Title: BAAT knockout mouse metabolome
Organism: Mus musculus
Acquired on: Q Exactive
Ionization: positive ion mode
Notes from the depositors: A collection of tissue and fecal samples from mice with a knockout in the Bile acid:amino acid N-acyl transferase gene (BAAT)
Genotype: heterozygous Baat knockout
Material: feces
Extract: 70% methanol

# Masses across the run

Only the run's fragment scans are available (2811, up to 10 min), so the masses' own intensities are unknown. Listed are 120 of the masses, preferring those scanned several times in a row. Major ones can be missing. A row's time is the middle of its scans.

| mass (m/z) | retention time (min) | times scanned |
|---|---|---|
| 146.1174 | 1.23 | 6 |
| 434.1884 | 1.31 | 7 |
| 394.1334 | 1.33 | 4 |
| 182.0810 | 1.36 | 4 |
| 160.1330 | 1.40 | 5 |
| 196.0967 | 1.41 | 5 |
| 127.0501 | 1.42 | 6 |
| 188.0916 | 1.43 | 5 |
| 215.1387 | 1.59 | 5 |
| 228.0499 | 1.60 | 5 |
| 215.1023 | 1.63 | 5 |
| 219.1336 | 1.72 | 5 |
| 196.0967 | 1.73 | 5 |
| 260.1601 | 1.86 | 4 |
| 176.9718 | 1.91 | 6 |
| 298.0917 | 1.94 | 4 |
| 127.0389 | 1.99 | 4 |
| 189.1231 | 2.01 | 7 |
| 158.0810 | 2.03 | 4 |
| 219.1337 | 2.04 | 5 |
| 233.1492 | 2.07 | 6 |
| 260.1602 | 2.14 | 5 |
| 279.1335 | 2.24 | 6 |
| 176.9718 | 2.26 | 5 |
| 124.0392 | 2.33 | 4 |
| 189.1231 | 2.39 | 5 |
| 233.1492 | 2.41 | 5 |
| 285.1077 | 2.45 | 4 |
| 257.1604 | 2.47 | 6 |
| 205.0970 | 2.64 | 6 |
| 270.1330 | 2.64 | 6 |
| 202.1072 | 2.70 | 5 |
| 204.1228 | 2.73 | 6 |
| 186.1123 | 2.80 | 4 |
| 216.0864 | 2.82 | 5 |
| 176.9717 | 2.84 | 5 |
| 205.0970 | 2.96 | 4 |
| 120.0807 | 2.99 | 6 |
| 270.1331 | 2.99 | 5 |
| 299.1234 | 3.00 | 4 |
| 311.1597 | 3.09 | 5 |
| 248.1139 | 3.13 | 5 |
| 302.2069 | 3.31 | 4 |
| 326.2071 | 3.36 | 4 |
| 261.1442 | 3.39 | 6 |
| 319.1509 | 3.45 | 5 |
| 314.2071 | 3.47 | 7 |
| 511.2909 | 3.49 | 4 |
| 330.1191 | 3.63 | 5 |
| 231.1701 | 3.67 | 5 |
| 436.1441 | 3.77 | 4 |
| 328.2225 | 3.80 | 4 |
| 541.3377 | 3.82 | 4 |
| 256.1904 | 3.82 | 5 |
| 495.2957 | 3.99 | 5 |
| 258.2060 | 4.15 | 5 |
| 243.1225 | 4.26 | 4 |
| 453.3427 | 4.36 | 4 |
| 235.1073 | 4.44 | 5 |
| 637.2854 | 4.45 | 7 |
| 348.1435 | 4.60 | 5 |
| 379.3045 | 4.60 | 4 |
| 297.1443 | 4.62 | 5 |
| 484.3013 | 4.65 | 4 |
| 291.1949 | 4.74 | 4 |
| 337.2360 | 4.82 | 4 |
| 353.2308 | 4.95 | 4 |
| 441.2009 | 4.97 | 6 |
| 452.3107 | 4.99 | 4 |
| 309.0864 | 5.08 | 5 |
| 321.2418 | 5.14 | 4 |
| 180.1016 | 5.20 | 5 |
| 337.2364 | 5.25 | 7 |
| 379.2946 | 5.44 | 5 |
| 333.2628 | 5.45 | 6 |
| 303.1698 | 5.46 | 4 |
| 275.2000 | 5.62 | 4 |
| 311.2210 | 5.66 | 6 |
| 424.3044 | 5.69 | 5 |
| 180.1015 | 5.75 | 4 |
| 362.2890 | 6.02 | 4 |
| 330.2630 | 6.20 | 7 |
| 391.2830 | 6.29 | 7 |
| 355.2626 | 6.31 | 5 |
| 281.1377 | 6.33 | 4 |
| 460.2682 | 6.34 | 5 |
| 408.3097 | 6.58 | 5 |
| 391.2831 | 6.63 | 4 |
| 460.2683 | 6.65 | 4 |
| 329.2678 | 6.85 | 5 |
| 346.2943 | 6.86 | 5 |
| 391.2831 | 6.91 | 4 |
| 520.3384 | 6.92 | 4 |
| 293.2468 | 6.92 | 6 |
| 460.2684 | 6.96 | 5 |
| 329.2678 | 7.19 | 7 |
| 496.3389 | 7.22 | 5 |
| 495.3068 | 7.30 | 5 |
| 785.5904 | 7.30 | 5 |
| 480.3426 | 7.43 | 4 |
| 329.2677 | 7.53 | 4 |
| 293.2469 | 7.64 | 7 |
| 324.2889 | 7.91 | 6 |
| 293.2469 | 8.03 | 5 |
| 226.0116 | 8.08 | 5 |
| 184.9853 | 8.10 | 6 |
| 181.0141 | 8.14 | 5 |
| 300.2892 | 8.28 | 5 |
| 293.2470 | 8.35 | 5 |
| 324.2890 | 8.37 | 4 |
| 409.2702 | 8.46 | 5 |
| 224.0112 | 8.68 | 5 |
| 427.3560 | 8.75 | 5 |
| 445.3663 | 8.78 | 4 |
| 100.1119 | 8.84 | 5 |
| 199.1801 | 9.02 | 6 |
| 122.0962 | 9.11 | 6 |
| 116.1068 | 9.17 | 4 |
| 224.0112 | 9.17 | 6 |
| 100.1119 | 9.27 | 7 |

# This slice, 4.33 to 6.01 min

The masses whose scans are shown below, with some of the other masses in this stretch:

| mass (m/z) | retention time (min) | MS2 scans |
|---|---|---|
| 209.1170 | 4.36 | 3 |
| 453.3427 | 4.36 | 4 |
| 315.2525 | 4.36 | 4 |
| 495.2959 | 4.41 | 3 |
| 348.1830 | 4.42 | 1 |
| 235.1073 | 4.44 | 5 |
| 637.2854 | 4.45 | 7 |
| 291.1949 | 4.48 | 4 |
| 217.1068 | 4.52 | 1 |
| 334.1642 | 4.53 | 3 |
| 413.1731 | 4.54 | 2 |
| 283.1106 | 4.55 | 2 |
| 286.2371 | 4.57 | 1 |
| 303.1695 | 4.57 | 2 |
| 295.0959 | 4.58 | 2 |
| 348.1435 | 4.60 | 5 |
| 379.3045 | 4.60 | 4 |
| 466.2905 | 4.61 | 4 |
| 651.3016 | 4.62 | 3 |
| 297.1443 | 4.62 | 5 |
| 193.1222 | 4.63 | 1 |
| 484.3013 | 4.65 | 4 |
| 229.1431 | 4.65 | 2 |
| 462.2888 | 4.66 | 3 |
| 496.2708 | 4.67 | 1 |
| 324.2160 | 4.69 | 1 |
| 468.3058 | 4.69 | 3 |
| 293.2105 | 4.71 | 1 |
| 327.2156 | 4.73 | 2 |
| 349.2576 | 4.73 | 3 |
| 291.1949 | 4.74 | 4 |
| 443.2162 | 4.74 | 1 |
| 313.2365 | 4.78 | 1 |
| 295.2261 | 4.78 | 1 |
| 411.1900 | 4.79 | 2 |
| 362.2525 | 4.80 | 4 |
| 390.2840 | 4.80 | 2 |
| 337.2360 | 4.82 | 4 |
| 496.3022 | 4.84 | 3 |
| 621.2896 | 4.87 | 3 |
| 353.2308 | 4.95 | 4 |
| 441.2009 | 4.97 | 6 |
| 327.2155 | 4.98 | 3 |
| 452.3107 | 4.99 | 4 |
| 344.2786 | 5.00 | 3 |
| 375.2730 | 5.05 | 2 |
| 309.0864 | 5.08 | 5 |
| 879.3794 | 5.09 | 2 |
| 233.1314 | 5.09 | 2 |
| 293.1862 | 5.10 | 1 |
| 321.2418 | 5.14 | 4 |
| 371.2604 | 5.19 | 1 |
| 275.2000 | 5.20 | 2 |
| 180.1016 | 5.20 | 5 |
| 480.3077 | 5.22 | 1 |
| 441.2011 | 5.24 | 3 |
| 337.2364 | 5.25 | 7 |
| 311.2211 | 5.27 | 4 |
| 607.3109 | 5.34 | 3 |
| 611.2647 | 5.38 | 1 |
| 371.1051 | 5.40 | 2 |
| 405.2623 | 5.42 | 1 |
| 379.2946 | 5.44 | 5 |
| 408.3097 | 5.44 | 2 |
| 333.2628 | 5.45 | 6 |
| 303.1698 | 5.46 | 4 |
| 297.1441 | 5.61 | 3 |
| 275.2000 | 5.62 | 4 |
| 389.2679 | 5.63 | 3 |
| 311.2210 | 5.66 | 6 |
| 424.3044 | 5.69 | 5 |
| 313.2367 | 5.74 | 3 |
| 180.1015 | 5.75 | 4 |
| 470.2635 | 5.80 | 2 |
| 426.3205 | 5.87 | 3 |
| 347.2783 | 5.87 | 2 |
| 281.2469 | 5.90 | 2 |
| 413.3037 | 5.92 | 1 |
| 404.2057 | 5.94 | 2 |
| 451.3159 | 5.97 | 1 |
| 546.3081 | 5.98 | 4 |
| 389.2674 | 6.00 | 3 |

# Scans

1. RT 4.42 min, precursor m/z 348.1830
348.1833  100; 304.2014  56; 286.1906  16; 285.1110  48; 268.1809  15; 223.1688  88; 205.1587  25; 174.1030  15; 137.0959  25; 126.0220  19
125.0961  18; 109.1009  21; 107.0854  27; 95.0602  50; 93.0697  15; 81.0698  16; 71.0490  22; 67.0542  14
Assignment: Ion C16H30NO5S+, likely [M+H]+ of C16H29NO5S; structure open. A better scan would help confirm this.
Peak assignments: 67.0542 C5H7+; 71.0490 C4H7O+; 81.0698 C6H9+; 93.0697 C7H9+; 107.0854 C8H11+; 109.1009 C8H13+; 125.0961 C8H13O+; 126.0220 C2H8NO3S+; 137.0959 C9H13O+; 174.1030 C12H14O+•; 205.1587 C14H21O+; 223.1688 C14H23O2+; 348.1833 C16H30NO5S+ precursor

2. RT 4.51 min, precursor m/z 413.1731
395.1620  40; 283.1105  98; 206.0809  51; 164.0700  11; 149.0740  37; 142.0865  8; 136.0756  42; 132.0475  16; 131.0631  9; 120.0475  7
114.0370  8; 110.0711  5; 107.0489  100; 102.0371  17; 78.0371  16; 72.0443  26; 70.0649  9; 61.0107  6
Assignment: Ion C19H29N2O6S+, likely [M+H]+ of C19H28N2O6S; structure open. Likely class: Carboxylic acids and derivatives.
Structure candidates for C19H28N2O6S [M+H]+, most likely first: 18% CC(C)(CO)C(O)C(=O)NCCC(=O)NCCSC(=O)Cc1ccc(O)cc1 (in silico); 82% something else
Peak assignments: 61.0107 C2H5S+; 70.0649 C4H8N+; 72.0443 C3H6NO+; 78.0371 C2H8NS+; 102.0371 C4H8NS+; 107.0489 C7H7O+; 114.0370 C5H8NS+; 120.0475 C4H10NOS+; 131.0631 C5H11N2S+; 132.0475 C5H10NOS+; 136.0756 C8H10NO+; 142.0865 C7H12NO2+; 149.0740 C5H13N2OS+; 164.0700 C9H10NO2+; 206.0809 C11H12NO3+; 283.1105 C13H19N2O3S+; 395.1620 C19H27N2O5S+ (loss of H2O)

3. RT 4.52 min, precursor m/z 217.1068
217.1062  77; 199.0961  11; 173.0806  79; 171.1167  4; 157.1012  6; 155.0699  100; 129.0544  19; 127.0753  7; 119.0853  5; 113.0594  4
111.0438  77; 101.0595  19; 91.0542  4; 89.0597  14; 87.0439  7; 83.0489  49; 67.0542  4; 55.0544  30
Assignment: Ion formula C10H17O5+; adduct and structure open.
Peak assignments: 55.0544 C4H7+; 83.0489 C5H7O+; 87.0439 C4H7O2+; 89.0597 C4H9O2+; 101.0595 C5H9O2+; 111.0438 C6H7O2+; 113.0594 C6H9O2+; 119.0853 C9H11+; 127.0753 C7H11O2+ (loss of C3H6O3); 129.0544 C6H9O3+ (loss of C4H8O2); 155.0699 C8H11O3+ (loss of C2H6O2); 173.0806 C8H13O4+ (loss of C2H4O); 199.0961 C10H15O4+ (loss of H2O); 217.1062 C10H17O5+ precursor

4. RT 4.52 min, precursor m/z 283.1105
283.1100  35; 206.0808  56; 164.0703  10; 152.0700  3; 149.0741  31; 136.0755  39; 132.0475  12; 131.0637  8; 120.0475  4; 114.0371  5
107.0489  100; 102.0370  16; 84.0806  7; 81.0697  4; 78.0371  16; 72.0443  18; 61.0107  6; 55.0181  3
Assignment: Ion C13H19N2O3S+, likely [M+H]+ of C13H18N2O3S; structure open.
Structure candidates for C13H18N2O3S [M+H]+, most likely first: 12% O=C(CCN=C(O)Cc1ccc(O)cc1)NCCS (in silico); 88% something else
Peak assignments: 61.0107 C2H5S+; 72.0443 C3H6NO+; 78.0371 C2H8NS+; 84.0806 C5H10N+; 102.0370 C4H8NS+; 107.0489 C7H7O+; 114.0371 C5H8NS+; 120.0475 C4H10NOS+; 131.0637 C5H11N2S+; 132.0475 C5H10NOS+; 136.0755 C8H10NO+; 149.0741 C5H13N2OS+; 164.0703 C9H10NO2+; 206.0808 C11H12NO3+ (loss of C2H7NS); 283.1100 C13H19N2O3S+ precursor

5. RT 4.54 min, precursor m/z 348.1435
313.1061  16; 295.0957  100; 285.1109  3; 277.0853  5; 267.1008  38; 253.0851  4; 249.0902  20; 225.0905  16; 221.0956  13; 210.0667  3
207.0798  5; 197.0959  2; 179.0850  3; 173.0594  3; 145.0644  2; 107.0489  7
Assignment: Ion formula C18H22NO6+; adduct and structure open.
Peak assignments: 107.0489 C7H7O+; 207.0798 C15H11O+; 221.0956 C16H13O+; 225.0905 C15H13O2+; 249.0902 C17H13O2+; 267.1008 C17H15O3+; 277.0853 C18H13O3+; 295.0957 C18H15O4+ (loss of 2 H2O + NH3); 313.1061 C18H17O5+ (loss of H2O + NH3)

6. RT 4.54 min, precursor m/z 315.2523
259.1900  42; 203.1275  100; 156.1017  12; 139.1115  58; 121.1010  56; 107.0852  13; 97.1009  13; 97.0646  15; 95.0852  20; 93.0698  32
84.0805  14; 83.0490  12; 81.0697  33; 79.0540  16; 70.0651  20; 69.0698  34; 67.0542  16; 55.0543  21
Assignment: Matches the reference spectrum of Dibutyl sebacate. Formula C18H34O4, ion [M+H]+, structure CCCCOC(=O)CCCCCCCCC(=O)OCCCC. (Lipids and lipid-like molecules / Fatty Acyls).
Peak assignments: 55.0543 C4H7+; 67.0542 C5H7+; 69.0698 C5H9+; 79.0540 C6H7+; 81.0697 C6H9+; 83.0490 C5H7O+; 93.0698 C7H9+; 95.0852 C7H11+; 97.0646 C6H9O+; 97.1009 C7H13+; 107.0852 C8H11+; 121.1010 C9H13+; 139.1115 C9H15O+; 203.1275 C10H19O4+; 259.1900 C14H27O4+ (piece *OC(=O)CCCCCCCCC(=O)OCCCC)

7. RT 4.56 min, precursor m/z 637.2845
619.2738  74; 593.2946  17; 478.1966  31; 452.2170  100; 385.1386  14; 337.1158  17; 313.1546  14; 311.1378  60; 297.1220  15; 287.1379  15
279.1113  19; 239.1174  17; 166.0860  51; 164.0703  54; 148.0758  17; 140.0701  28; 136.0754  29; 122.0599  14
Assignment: Ion C33H41N4O9+, likely [M+H]+ of C33H40N4O9; structure open.
Structure candidates for C33H40N4O9 [M+H]+, most likely first: 6% CC1=C(CCC(=O)O)C(=Cc2[nH]c(CC3NC(=O)C(C(O)CO)=C3C)c(C)c2CCC(=O)O)N=C1C=C1NC(=O)C(C)=C1CCO (in silico); 5% Cc1c(C=O)[nH]c(Cc2[nH]c3c(c2C)C(=O)C(C(=O)O)C3c2[nH]c(CC3NC(=O)C(CO)C3C)c(C)c2CCC(=O)O)c1CCO (in silico); 89% something else
Peak assignments: 122.0599 C7H8NO+; 136.0754 C8H10NO+; 140.0701 C7H10NO2+; 148.0758 C9H10NO+; 164.0703 C9H10NO2+; 166.0860 C9H12NO2+; 239.1174 C15H15N2O+; 279.1113 C17H15N2O2+; 287.1379 C16H19N2O3+; 297.1220 C17H17N2O3+; 311.1378 C18H19N2O3+; 313.1546 C18H21N2O3+; 337.1158 C16H19NO7+•; 385.1386 C20H21N2O6+; 452.2170 C25H30N3O5+; 478.1966 C26H28N3O6+; 593.2946 C32H41N4O7+ (loss of CO2); 619.2738 C33H39N4O8+ (loss of H2O)

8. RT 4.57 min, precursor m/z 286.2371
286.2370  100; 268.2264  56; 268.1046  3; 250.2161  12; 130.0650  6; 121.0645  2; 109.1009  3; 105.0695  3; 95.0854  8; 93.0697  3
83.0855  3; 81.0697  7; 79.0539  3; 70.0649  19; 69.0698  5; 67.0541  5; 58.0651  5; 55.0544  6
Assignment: Ion C16H32NO3+, likely [M+H]+ of C16H31NO3; structure open.
Structure candidates for C16H31NO3 [M+H]+, most likely first: 19% CC1NC(CCCCCCCCCC(=O)O)CCC1O (in silico); 81% something else
Peak assignments: 55.0544 C4H7+; 58.0651 C3H8N+; 67.0541 C5H7+; 69.0698 C5H9+; 70.0649 C4H8N+; 79.0539 C6H7+; 81.0697 C6H9+; 83.0855 C6H11+; 93.0697 C7H9+; 95.0854 C7H11+; 105.0695 C8H9+; 109.1009 C8H13+; 121.0645 C8H9O+; 250.2161 C16H28NO+ (loss of 2 H2O); 268.2264 C16H30NO2+ (loss of H2O); 286.2370 C16H32NO3+ precursor

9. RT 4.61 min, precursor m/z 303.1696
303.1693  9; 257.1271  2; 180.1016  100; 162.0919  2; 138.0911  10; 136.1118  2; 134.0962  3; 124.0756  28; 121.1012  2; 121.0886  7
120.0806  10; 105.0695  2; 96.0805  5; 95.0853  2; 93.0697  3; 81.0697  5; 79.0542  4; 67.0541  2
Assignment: Ion formula C17H23N2O3+; adduct and structure open.
Peak assignments: 79.0542 C6H7+; 81.0697 C6H9+; 96.0805 C6H10N+; 120.0806 C8H10N+; 124.0756 C7H10NO+; 138.0911 C8H12NO+; 180.1016 C10H14NO2+; 303.1693 C17H23N2O3+ precursor

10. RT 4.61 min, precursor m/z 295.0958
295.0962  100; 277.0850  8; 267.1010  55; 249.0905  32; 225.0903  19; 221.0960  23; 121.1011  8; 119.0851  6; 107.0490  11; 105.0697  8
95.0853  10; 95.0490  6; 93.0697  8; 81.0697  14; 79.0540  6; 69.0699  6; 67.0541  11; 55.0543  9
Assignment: Ion formula C18H15O4+; adduct and structure open.
Peak assignments: 55.0543 C4H7+; 67.0541 C5H7+; 79.0540 C6H7+; 81.0697 C6H9+; 93.0697 C7H9+; 95.0490 C6H7O+; 105.0697 C8H9+; 107.0490 C7H7O+; 221.0960 C16H13O+ (loss of C2H2O3); 225.0903 C15H13O2+ (loss of C3H2O2); 249.0905 C17H13O2+ (loss of CH2O2); 267.1010 C17H15O3+ (loss of CO); 277.0850 C18H13O3+ (loss of H2O); 295.0962 C18H15O4+ precursor

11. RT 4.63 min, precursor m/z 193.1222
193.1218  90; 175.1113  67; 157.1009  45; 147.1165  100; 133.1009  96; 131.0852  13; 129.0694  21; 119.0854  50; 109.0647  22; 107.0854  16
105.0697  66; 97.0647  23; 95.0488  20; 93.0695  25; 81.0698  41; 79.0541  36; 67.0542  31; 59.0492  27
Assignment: Ion formula C12H17O2+; adduct and structure open.
Peak assignments: 59.0492 C3H7O+; 67.0542 C5H7+; 79.0541 C6H7+; 81.0698 C6H9+; 93.0695 C7H9+; 95.0488 C6H7O+ (loss of C6H10O); 97.0647 C6H9O+ (loss of C6H8O); 105.0697 C8H9+ (loss of C4H8O2); 107.0854 C8H11+ (loss of C4H6O2); 109.0647 C7H9O+ (loss of C5H8O); 119.0854 C9H11+ (loss of C3H6O2); 129.0694 C10H9+; 131.0852 C10H11+ (loss of C2H6O2); 133.1009 C10H13+ (loss of C2H4O2); 147.1165 C11H15+ (loss of CH2O2); 157.1009 C12H13+ (loss of 2 H2O); 175.1113 C12H15O+ (loss of H2O); 193.1218 C12H17O2+ precursor

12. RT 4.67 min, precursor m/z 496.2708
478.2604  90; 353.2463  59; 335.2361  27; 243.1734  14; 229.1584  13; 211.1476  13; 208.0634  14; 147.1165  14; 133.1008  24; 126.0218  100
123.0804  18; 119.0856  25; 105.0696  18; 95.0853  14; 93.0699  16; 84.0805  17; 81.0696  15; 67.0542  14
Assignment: Ion formula C26H42NO6S+; adduct and structure open. Likely class: Steroids and steroid derivatives.
Peak assignments: 67.0542 C5H7+; 81.0696 C6H9+; 84.0805 C5H10N+; 93.0699 C7H9+; 95.0853 C7H11+; 105.0696 C8H9+; 119.0856 C9H11+; 123.0804 C8H11O+; 126.0218 C2H8NO3S+; 133.1008 C10H13+; 147.1165 C11H15+; 208.0634 C7H14NO4S+; 211.1476 C16H19+; 229.1584 C16H21O+; 243.1734 C17H23O+; 335.2361 C24H31O+; 353.2463 C24H33O2+; 478.2604 C26H40NO5S+ (loss of H2O)

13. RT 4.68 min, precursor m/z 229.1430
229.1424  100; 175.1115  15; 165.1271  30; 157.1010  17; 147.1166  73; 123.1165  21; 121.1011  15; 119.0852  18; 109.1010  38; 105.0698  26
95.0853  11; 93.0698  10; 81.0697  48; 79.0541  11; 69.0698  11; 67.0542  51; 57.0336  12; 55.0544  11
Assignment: Level 3: C12H20O4 | [M+H]+ | FA 12:2;O2 or isomer. (fatty acid).
Peak assignments: 55.0544 C4H7+; 57.0336 C3H5O+; 67.0542 C5H7+; 69.0698 C5H9+; 79.0541 C6H7+; 81.0697 C6H9+; 93.0698 C7H9+; 95.0853 C7H11+; 105.0698 C8H9+; 109.1010 C8H13+; 119.0852 C9H11+; 121.1011 C9H13+; 123.1165 C9H15+; 147.1166 C11H15+; 157.1010 C12H13+; 165.1271 C11H17O+ (loss of CH2O2 + H2O); 175.1115 C12H15O+ (loss of 3 H2O); 229.1424 C12H21O4+ precursor

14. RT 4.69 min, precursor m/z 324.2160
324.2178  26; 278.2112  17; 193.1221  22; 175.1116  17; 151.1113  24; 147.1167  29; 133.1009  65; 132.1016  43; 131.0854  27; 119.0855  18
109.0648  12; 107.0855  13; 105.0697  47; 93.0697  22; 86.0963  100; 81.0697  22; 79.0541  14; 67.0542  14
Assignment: Formula C18H29NO4, ion [M+H]+. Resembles JA-L-Ile (CCC=CCC1C(=O)CCC1CC(=O)NC(C(=O)O)C(C)CC) but not peak for peak; possibly an isomer.
Peak assignments: 67.0542 C5H7+; 79.0541 C6H7+; 81.0697 C6H9+; 86.0963 C5H12N+; 93.0697 C7H9+; 105.0697 C8H9+; 107.0855 C8H11+; 109.0648 C7H9O+; 119.0855 C9H11+; 131.0854 C10H11+; 132.1016 C6H14NO2+; 133.1009 C10H13+; 147.1167 C11H15+; 151.1113 C10H15O+; 175.1116 C12H15O+; 193.1221 C12H17O2+; 278.2112 C17H28NO2+ (loss of CH2O2); 324.2178 C18H30NO4+ precursor

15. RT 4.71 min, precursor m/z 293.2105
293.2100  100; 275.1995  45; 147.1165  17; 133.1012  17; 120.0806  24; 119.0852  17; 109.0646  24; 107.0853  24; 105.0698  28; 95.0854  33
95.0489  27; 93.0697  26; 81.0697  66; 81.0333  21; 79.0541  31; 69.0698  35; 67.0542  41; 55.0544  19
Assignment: The ion is best explained as C18H29O3+.
Peak assignments: 55.0544 C4H7+; 67.0542 C5H7+; 69.0698 C5H9+; 79.0541 C6H7+; 81.0333 C5H5O+; 81.0697 C6H9+; 93.0697 C7H9+; 95.0489 C6H7O+; 95.0854 C7H11+; 105.0698 C8H9+; 107.0853 C8H11+; 109.0646 C7H9O+; 119.0852 C9H11+; 133.1012 C10H13+; 147.1165 C11H15+; 275.1995 C18H27O2+ (loss of H2O); 293.2100 C18H29O3+ precursor

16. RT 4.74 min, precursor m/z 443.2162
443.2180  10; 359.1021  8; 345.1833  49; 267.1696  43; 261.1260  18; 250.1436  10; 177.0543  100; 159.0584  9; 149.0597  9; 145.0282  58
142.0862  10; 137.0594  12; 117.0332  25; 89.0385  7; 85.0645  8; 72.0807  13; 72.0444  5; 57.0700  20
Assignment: Ion formula C24H31N2O6+; adduct and structure open. Likely class: Cinnamic acids and derivatives.
Peak assignments: 57.0700 C4H9+; 72.0444 C3H6NO+; 72.0807 C4H10N+; 85.0645 C5H9O+; 89.0385 C7H5+; 117.0332 C8H5O+; 137.0594 C8H9O2+; 142.0862 C7H12NO2+; 145.0282 C9H5O2+; 149.0597 C9H9O2+; 177.0543 C10H9O3+; 250.1436 C14H20NO3+; 261.1260 C19H17O+; 267.1696 C14H23N2O3+; 443.2180 C24H31N2O6+ precursor

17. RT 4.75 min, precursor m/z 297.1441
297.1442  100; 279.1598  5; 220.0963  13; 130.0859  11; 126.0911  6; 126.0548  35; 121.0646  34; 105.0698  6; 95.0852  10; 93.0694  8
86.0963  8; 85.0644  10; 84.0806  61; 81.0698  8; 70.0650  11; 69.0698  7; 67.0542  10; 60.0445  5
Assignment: Ion C14H21N2O5+, likely [M+H]+ of C14H20N2O5; structure open.
Structure candidates for C14H20N2O5 [M+H]+, most likely first: 7% CC(=O)NC(CCCCn1ccc(=O)c(O)c1C)C(=O)O (in silico); 6% CC(=O)NC(CCCCn1cc(O)c(=O)cc1C)C(=O)O (in silico); 87% something else
Peak assignments: 60.0445 C2H6NO+; 67.0542 C5H7+; 69.0698 C5H9+; 70.0650 C4H8N+; 81.0698 C6H9+; 84.0806 C5H10N+; 85.0644 C5H9O+; 86.0963 C5H12N+; 93.0694 C7H9+; 95.0852 C7H11+; 105.0698 C8H9+; 121.0646 C8H9O+; 126.0548 C6H8NO2+; 126.0911 C7H12NO+; 130.0859 C6H12NO2+; 220.0963 C12H14NO3+ (loss of C2H7NO2); 297.1442 C14H21N2O5+ precursor

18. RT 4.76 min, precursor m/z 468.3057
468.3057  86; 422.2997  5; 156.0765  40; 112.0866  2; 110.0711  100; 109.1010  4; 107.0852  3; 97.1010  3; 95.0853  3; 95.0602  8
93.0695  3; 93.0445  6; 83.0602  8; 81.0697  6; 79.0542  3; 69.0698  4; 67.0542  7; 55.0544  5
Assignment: Ion formula probably C24H42N3O6+. Likely class: Carboxylic acids and derivatives.
Peak assignments: 55.0544 C4H7+; 67.0542 C5H7+; 81.0697 C6H9+; 83.0602 C4H7N2+; 93.0445 C5H5N2+; 95.0602 C5H7N2+; 109.1010 C8H13+; 110.0711 C5H8N3+; 156.0765 C6H10N3O2+; 422.2997 C23H40N3O4+ (loss of CH2O2); 468.3057 C24H42N3O6+ precursor

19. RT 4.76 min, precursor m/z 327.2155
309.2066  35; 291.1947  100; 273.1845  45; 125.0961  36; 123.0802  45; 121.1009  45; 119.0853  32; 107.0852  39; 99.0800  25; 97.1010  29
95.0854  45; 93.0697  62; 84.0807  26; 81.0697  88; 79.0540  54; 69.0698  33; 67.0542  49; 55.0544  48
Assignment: Level 4: C18H31O5+.
Peak assignments: 55.0544 C4H7+; 67.0542 C5H7+; 69.0698 C5H9+; 79.0540 C6H7+; 81.0697 C6H9+; 93.0697 C7H9+; 95.0854 C7H11+; 97.1010 C7H13+; 99.0800 C6H11O+; 107.0852 C8H11+; 119.0853 C9H11+; 121.1009 C9H13+; 123.0802 C8H11O+; 125.0961 C8H13O+; 273.1845 C18H25O2+ (loss of 3 H2O); 291.1947 C18H27O3+ (loss of 2 H2O); 309.2066 C18H29O4+ (loss of H2O)

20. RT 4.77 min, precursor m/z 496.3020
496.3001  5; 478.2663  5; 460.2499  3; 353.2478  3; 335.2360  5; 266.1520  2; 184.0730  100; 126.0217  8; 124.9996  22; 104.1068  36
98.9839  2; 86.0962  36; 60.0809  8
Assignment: Lipid PC 15:0 (C23H46NO8P, [M+H]+); chains and positions are not fixed.
Peak assignments: 60.0809 C3H10N+; 86.0962 C5H12N+; 104.1068 C5H14NO+; 124.9996 C2H6O4P+; 184.0730 C5H15NO4P+; 496.3001 C23H47NO8P+ precursor

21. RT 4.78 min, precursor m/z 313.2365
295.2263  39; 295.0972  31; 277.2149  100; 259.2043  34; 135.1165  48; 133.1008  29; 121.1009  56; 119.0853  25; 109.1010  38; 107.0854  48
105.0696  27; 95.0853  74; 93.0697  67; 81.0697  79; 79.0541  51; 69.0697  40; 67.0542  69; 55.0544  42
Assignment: Level 3: related to FA 18:2;O, with +O (+15.9949 Da). Ion C18H33O4+, neutral C18H32O4. Most simply an extra oxygen (hydroxylated or oxidized form), position undetermined. The formula is firmer than the structure.
Peak assignments: 55.0544 C4H7+; 67.0542 C5H7+; 69.0697 C5H9+; 79.0541 C6H7+; 81.0697 C6H9+; 93.0697 C7H9+; 95.0853 C7H11+; 105.0696 C8H9+; 107.0854 C8H11+; 109.1010 C8H13+; 119.0853 C9H11+; 121.1009 C9H13+; 133.1008 C10H13+; 135.1165 C10H15+; 259.2043 C18H27O+ (loss of 3 H2O); 277.2149 C18H29O2+ (loss of 2 H2O); 295.2263 C18H31O3+ (loss of H2O)

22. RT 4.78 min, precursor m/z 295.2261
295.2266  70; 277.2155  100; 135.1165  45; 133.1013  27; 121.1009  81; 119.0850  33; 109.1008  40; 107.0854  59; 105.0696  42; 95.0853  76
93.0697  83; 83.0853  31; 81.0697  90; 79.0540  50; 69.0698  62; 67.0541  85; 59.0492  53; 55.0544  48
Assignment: Mass differences fit H2O to 277.2155. Small ions: 135.1165 C10H15+, 133.1013 C10H13+, 121.1009 C9H13+, 119.0850 C9H11+, 109.1008 C8H13+, 107.0854 C8H11+, 105.0696 C8H9+, 95.0853 C7H11+, 93.0697 C7H9+, 83.0853 C6H11+, 81.0697 C6H9+, 79.0540 C6H7+, 69.0698 C5H9+, 67.0541 C5H7+, 59.0492 C3H7O+, 55.0544 C4H7+. No formula scored well. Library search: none.

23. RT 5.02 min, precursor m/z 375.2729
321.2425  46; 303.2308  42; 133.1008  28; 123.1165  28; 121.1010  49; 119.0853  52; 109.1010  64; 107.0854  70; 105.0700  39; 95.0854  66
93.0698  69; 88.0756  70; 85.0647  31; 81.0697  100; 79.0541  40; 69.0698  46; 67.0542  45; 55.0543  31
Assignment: Mass differences fit 3 H2O to 321.2425. Small ions: 133.1008 C10H13+, 123.1165 C9H15+, 121.1010 C9H13+, 119.0853 C9H11+, 109.1010 C8H13+, 107.0854 C8H11+, 105.0700 C8H9+, 95.0854 C7H11+, 93.0698 C7H9+, 88.0756 C4H10NO+, 85.0647 C5H9O+, 81.0697 C6H9+, 79.0541 C6H7+, 69.0698 C5H9+, 67.0542 C5H7+, 55.0543 C4H7+. No formula scored well. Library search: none.

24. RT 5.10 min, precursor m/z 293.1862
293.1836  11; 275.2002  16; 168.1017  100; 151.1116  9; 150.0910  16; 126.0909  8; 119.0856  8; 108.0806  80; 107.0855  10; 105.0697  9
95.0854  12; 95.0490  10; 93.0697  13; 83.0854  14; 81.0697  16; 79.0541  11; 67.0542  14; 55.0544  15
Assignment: Ion formula probably C16H25N2O3+. A better scan would help confirm this.
Peak assignments: 55.0544 C4H7+; 67.0542 C5H7+; 79.0541 C6H7+; 81.0697 C6H9+; 83.0854 C6H11+; 93.0697 C7H9+; 95.0490 C6H7O+; 95.0854 C7H11+; 105.0697 C8H9+; 107.0855 C8H11+; 108.0806 C7H10N+; 119.0856 C9H11+; 126.0909 C7H12NO+; 150.0910 C9H12NO+; 151.1116 C10H15O+; 168.1017 C9H14NO2+; 293.1836 C16H25N2O3+ precursor

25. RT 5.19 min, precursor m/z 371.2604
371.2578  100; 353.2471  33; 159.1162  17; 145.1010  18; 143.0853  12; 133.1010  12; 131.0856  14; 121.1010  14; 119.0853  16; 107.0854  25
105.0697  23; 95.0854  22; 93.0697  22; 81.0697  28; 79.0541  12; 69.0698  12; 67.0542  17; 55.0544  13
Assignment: Small ions: 159.1162 C12H15+, 145.1010 C11H13+, 143.0853 C11H11+, 133.1010 C10H13+, 131.0856 C10H11+, 121.1010 C9H13+, 119.0853 C9H11+, 107.0854 C8H11+, 105.0697 C8H9+, 95.0854 C7H11+, 93.0697 C7H9+, 81.0697 C6H9+, 79.0541 C6H7+, 69.0698 C5H9+, 67.0542 C5H7+, 55.0544 C4H7+. No formula scored well. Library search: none.

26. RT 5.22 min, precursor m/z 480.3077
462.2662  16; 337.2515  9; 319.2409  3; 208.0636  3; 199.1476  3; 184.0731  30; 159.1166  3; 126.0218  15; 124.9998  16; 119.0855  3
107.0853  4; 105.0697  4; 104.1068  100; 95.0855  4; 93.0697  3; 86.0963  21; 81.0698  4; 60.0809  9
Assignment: Likely the lipid LPC 15:1 (C23H46NO7P, [M+H]+).
Peak assignments: 60.0809 C3H10N+; 86.0963 C5H12N+; 104.1068 C5H14NO+; 124.9998 C2H6O4P+; 184.0731 C5H15NO4P+

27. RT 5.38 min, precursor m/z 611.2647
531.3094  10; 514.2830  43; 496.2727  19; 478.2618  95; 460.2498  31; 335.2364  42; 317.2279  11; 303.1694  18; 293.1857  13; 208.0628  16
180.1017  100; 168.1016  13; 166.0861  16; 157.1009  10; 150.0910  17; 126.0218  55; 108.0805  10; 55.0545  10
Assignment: Ion C26H47N2O10S2+, likely [M+NH4]+ of C26H43NO10S2; structure open.
Structure candidates for C26H43NO10S2 [M+NH4]+, most likely first: 6% CC(CCC(=O)NCCS(=O)(=O)O)C1CCC2C3C(=O)CC4CC(OS(=O)(=O)O)CCC4(C)C3CC(O)C12C (in silico); 4% CC(CCC(=O)NCCS(=O)(=O)O)C1CCC2C3C(OS(=O)(=O)O)CC4CC(=O)CCC4(C)C3CC(O)C12C (in silico); 90% something else
Peak assignments: 55.0545 C4H7+; 108.0805 C7H10N+; 126.0218 C2H8NO3S+; 150.0910 C9H12NO+; 157.1009 C12H13+; 166.0861 C9H12NO2+; 168.1016 C9H14NO2+; 180.1017 C10H14NO2+; 293.1857 C16H25N2O3+; 303.1694 C17H23N2O3+; 317.2279 C21H33S+; 460.2498 C23H40O7S+•; 478.2618 C22H40NO10+; 514.2830 C26H44NO7S+ (loss of H3NO3S); 531.3094 C26H47N2O7S+ (loss of SO3)

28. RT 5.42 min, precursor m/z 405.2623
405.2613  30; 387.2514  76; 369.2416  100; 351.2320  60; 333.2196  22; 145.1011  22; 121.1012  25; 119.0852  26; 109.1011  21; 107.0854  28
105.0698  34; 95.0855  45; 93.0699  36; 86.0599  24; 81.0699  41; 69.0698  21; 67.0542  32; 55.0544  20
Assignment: Ion C24H37O5+, likely [M+H]+ of C24H36O5; structure open. Likely class: Steroids and steroid derivatives.
Peak assignments: 55.0544 C4H7+; 67.0542 C5H7+; 69.0698 C5H9+; 81.0699 C6H9+; 93.0699 C7H9+; 95.0855 C7H11+; 105.0698 C8H9+; 107.0854 C8H11+; 109.1011 C8H13+; 119.0852 C9H11+; 121.1012 C9H13+; 145.1011 C11H13+; 333.2196 C24H29O+; 351.2320 C24H31O2+ (loss of 3 H2O); 369.2416 C24H33O3+ (loss of 2 H2O); 387.2514 C24H35O4+ (loss of H2O); 405.2613 C24H37O5+ precursor

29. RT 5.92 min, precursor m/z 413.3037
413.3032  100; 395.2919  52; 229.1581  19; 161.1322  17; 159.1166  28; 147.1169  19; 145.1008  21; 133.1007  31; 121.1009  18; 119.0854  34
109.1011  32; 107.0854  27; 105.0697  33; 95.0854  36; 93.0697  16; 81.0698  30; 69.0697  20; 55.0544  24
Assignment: Ion formula C27H41O3+; adduct and structure open.
Peak assignments: 55.0544 C4H7+; 69.0697 C5H9+; 81.0698 C6H9+; 93.0697 C7H9+; 95.0854 C7H11+; 105.0697 C8H9+; 107.0854 C8H11+; 109.1011 C8H13+; 119.0854 C9H11+; 121.1009 C9H13+; 133.1007 C10H13+; 145.1008 C11H13+; 147.1169 C11H15+; 159.1166 C12H15+; 161.1322 C12H17+; 229.1581 C16H21O+; 413.3032 C27H41O3+ precursor

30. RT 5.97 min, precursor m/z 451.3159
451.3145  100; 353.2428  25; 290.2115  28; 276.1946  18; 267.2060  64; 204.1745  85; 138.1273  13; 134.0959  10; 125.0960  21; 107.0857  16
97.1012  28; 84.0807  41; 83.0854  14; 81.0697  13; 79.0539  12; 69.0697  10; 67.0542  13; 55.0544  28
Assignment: Ion C25H43N2O5+, likely [M+H]+ of C25H42N2O5; structure open.
Peak assignments: 55.0544 C4H7+; 67.0542 C5H7+; 69.0697 C5H9+; 79.0539 C6H7+; 81.0697 C6H9+; 83.0854 C6H11+; 84.0807 C5H10N+; 97.1012 C7H13+; 107.0857 C8H11+; 125.0960 C8H13O+; 134.0959 C9H12N+; 138.1273 C9H16N+; 204.1745 C14H22N+; 267.2060 C15H27N2O2+; 276.1946 C17H26NO2+; 290.2115 C18H28NO2+; 353.2428 C19H33N2O4+ (loss of C6H10O); 451.3145 C25H43N2O5+ precursor

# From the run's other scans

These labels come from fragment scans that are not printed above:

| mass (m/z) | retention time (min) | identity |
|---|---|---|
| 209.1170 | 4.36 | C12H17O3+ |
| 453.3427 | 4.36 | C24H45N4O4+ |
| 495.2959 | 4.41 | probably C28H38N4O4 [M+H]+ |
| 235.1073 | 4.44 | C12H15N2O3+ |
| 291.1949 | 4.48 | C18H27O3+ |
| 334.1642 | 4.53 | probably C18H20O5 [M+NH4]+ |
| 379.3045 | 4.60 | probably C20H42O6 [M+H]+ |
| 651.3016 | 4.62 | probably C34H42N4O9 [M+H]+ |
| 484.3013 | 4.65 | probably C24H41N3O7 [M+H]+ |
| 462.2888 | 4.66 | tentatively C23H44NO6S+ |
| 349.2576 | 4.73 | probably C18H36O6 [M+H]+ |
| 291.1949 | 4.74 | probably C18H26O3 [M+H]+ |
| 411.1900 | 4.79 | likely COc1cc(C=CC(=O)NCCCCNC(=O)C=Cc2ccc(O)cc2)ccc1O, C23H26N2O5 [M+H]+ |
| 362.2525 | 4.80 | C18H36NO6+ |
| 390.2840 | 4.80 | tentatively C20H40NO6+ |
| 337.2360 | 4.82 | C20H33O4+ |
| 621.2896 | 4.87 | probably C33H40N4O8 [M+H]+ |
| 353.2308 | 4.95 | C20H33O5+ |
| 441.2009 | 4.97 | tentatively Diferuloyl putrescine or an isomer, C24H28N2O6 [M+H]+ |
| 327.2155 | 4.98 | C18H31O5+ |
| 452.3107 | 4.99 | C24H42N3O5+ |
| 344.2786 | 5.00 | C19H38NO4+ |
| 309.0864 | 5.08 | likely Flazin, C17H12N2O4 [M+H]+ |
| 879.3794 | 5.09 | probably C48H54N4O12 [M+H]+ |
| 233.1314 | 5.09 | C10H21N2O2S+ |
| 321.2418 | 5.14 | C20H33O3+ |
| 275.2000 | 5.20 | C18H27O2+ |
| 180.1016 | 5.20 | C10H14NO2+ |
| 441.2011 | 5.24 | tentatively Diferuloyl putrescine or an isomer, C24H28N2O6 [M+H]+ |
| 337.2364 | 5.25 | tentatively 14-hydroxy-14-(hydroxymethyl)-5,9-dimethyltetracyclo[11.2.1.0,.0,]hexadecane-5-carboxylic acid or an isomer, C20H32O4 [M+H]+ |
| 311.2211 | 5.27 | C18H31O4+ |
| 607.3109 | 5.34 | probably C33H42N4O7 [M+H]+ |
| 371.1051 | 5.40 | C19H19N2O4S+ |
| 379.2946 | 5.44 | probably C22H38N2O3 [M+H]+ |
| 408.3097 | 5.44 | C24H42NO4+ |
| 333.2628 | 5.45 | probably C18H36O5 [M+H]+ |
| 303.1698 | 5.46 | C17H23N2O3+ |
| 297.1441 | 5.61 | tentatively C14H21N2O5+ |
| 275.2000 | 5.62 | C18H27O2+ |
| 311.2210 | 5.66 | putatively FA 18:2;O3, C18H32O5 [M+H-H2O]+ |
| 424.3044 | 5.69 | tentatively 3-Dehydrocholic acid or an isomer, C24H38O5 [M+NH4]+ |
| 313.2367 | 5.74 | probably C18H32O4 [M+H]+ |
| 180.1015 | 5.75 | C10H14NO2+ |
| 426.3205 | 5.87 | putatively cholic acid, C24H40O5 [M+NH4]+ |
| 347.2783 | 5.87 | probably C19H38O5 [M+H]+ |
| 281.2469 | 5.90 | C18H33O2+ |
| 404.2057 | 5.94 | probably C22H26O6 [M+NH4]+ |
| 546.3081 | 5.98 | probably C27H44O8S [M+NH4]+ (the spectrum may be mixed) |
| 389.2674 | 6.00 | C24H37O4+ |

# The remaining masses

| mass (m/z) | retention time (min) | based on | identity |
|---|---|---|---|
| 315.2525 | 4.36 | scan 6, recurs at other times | putatively Dibutyl sebacate, C18H34O4 [M+H]+, usually a lab contaminant (perhaps background, or a peak's tail) |
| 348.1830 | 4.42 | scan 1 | probably C16H29NO5S [M+H]+ |
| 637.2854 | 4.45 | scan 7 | probably C33H40N4O9 [M+H]+ |
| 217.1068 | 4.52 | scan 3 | C10H17O5+ |
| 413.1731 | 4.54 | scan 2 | probably C19H28N2O6S [M+H]+ |
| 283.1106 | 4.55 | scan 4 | probably C13H18N2O3S [M+H]+ |
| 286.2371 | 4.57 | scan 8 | probably C16H31NO3 [M+H]+ |
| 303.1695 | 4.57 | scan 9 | C17H23N2O3+ |
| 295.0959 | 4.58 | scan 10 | C18H15O4+ |
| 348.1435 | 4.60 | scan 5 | C18H22NO6+ |
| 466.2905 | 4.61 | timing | probably [M+H-H2O]+ of the molecule that gives 484.3013 (C24H41N3O7) |
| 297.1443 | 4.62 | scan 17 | probably C14H20N2O5 [M+H]+ |
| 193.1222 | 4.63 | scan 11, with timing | probably [M+H-2H2O]+ of the molecule that gives 229.1431 (tentatively FA 12:2;O2 or an isomer) |
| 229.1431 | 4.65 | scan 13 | tentatively FA 12:2;O2 or an isomer, C12H20O4 [M+H]+ |
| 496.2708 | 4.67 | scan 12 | C26H42NO6S+ |
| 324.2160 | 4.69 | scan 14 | tentatively JA-L-Ile or an isomer, C18H29NO4 [M+H]+ |
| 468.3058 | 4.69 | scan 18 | tentatively C24H42N3O6+ |
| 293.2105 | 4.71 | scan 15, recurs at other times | C18H29O3+ (perhaps background, or a peak's tail) |
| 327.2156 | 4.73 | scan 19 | C18H31O5+ |
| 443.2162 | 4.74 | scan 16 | C24H31N2O6+ |
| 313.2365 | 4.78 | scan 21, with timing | probably [M+H-2H2O]+ of the molecule that gives 349.2576 (C18H36O6) |
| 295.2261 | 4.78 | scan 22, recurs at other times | not assigned (perhaps background, or a peak's tail) |
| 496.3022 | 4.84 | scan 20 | PC 15:0, C23H46NO8P [M+H]+ |
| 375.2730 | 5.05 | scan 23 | not assigned |
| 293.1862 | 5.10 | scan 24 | tentatively C16H25N2O3+ |
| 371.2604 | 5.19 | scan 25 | not assigned |
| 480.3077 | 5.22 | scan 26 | likely LPC 15:1, C23H46NO7P [M+H]+ |
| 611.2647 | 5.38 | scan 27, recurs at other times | probably C26H43NO10S2 [M+NH4]+ (perhaps background, or a peak's tail) |
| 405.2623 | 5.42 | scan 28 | probably C24H36O5 [M+H]+ |
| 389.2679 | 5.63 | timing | probably [M+H-H2O]+ of the molecule that gives 424.3044 (tentatively 3-Dehydrocholic acid or an isomer) |
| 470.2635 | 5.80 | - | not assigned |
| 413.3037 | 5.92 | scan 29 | C27H41O3+ |
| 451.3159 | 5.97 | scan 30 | probably C25H42N2O5 [M+H]+ |

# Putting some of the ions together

- At 4.65 min, 2 masses probably come from one molecule, C24H41N3O7: 484.3013 [M+H]+ and 466.2905 [M+H-H2O]+.
- At 4.65 min, 2 masses probably come from one molecule, tentatively FA 12:2;O2 or an isomer (C12H20O4): 229.1431 [M+H]+ and 193.1222 [M+H-2H2O]+.
- At 4.73 min, 2 masses probably come from one molecule, C18H36O6: 349.2576 [M+H]+ and 313.2365 [M+H-2H2O]+.
- At 5.69 min, 2 masses probably come from one molecule, tentatively 3-Dehydrocholic acid or an isomer (C24H38O5): 424.3044 [M+NH4]+ and 389.2679 [M+H-H2O]+.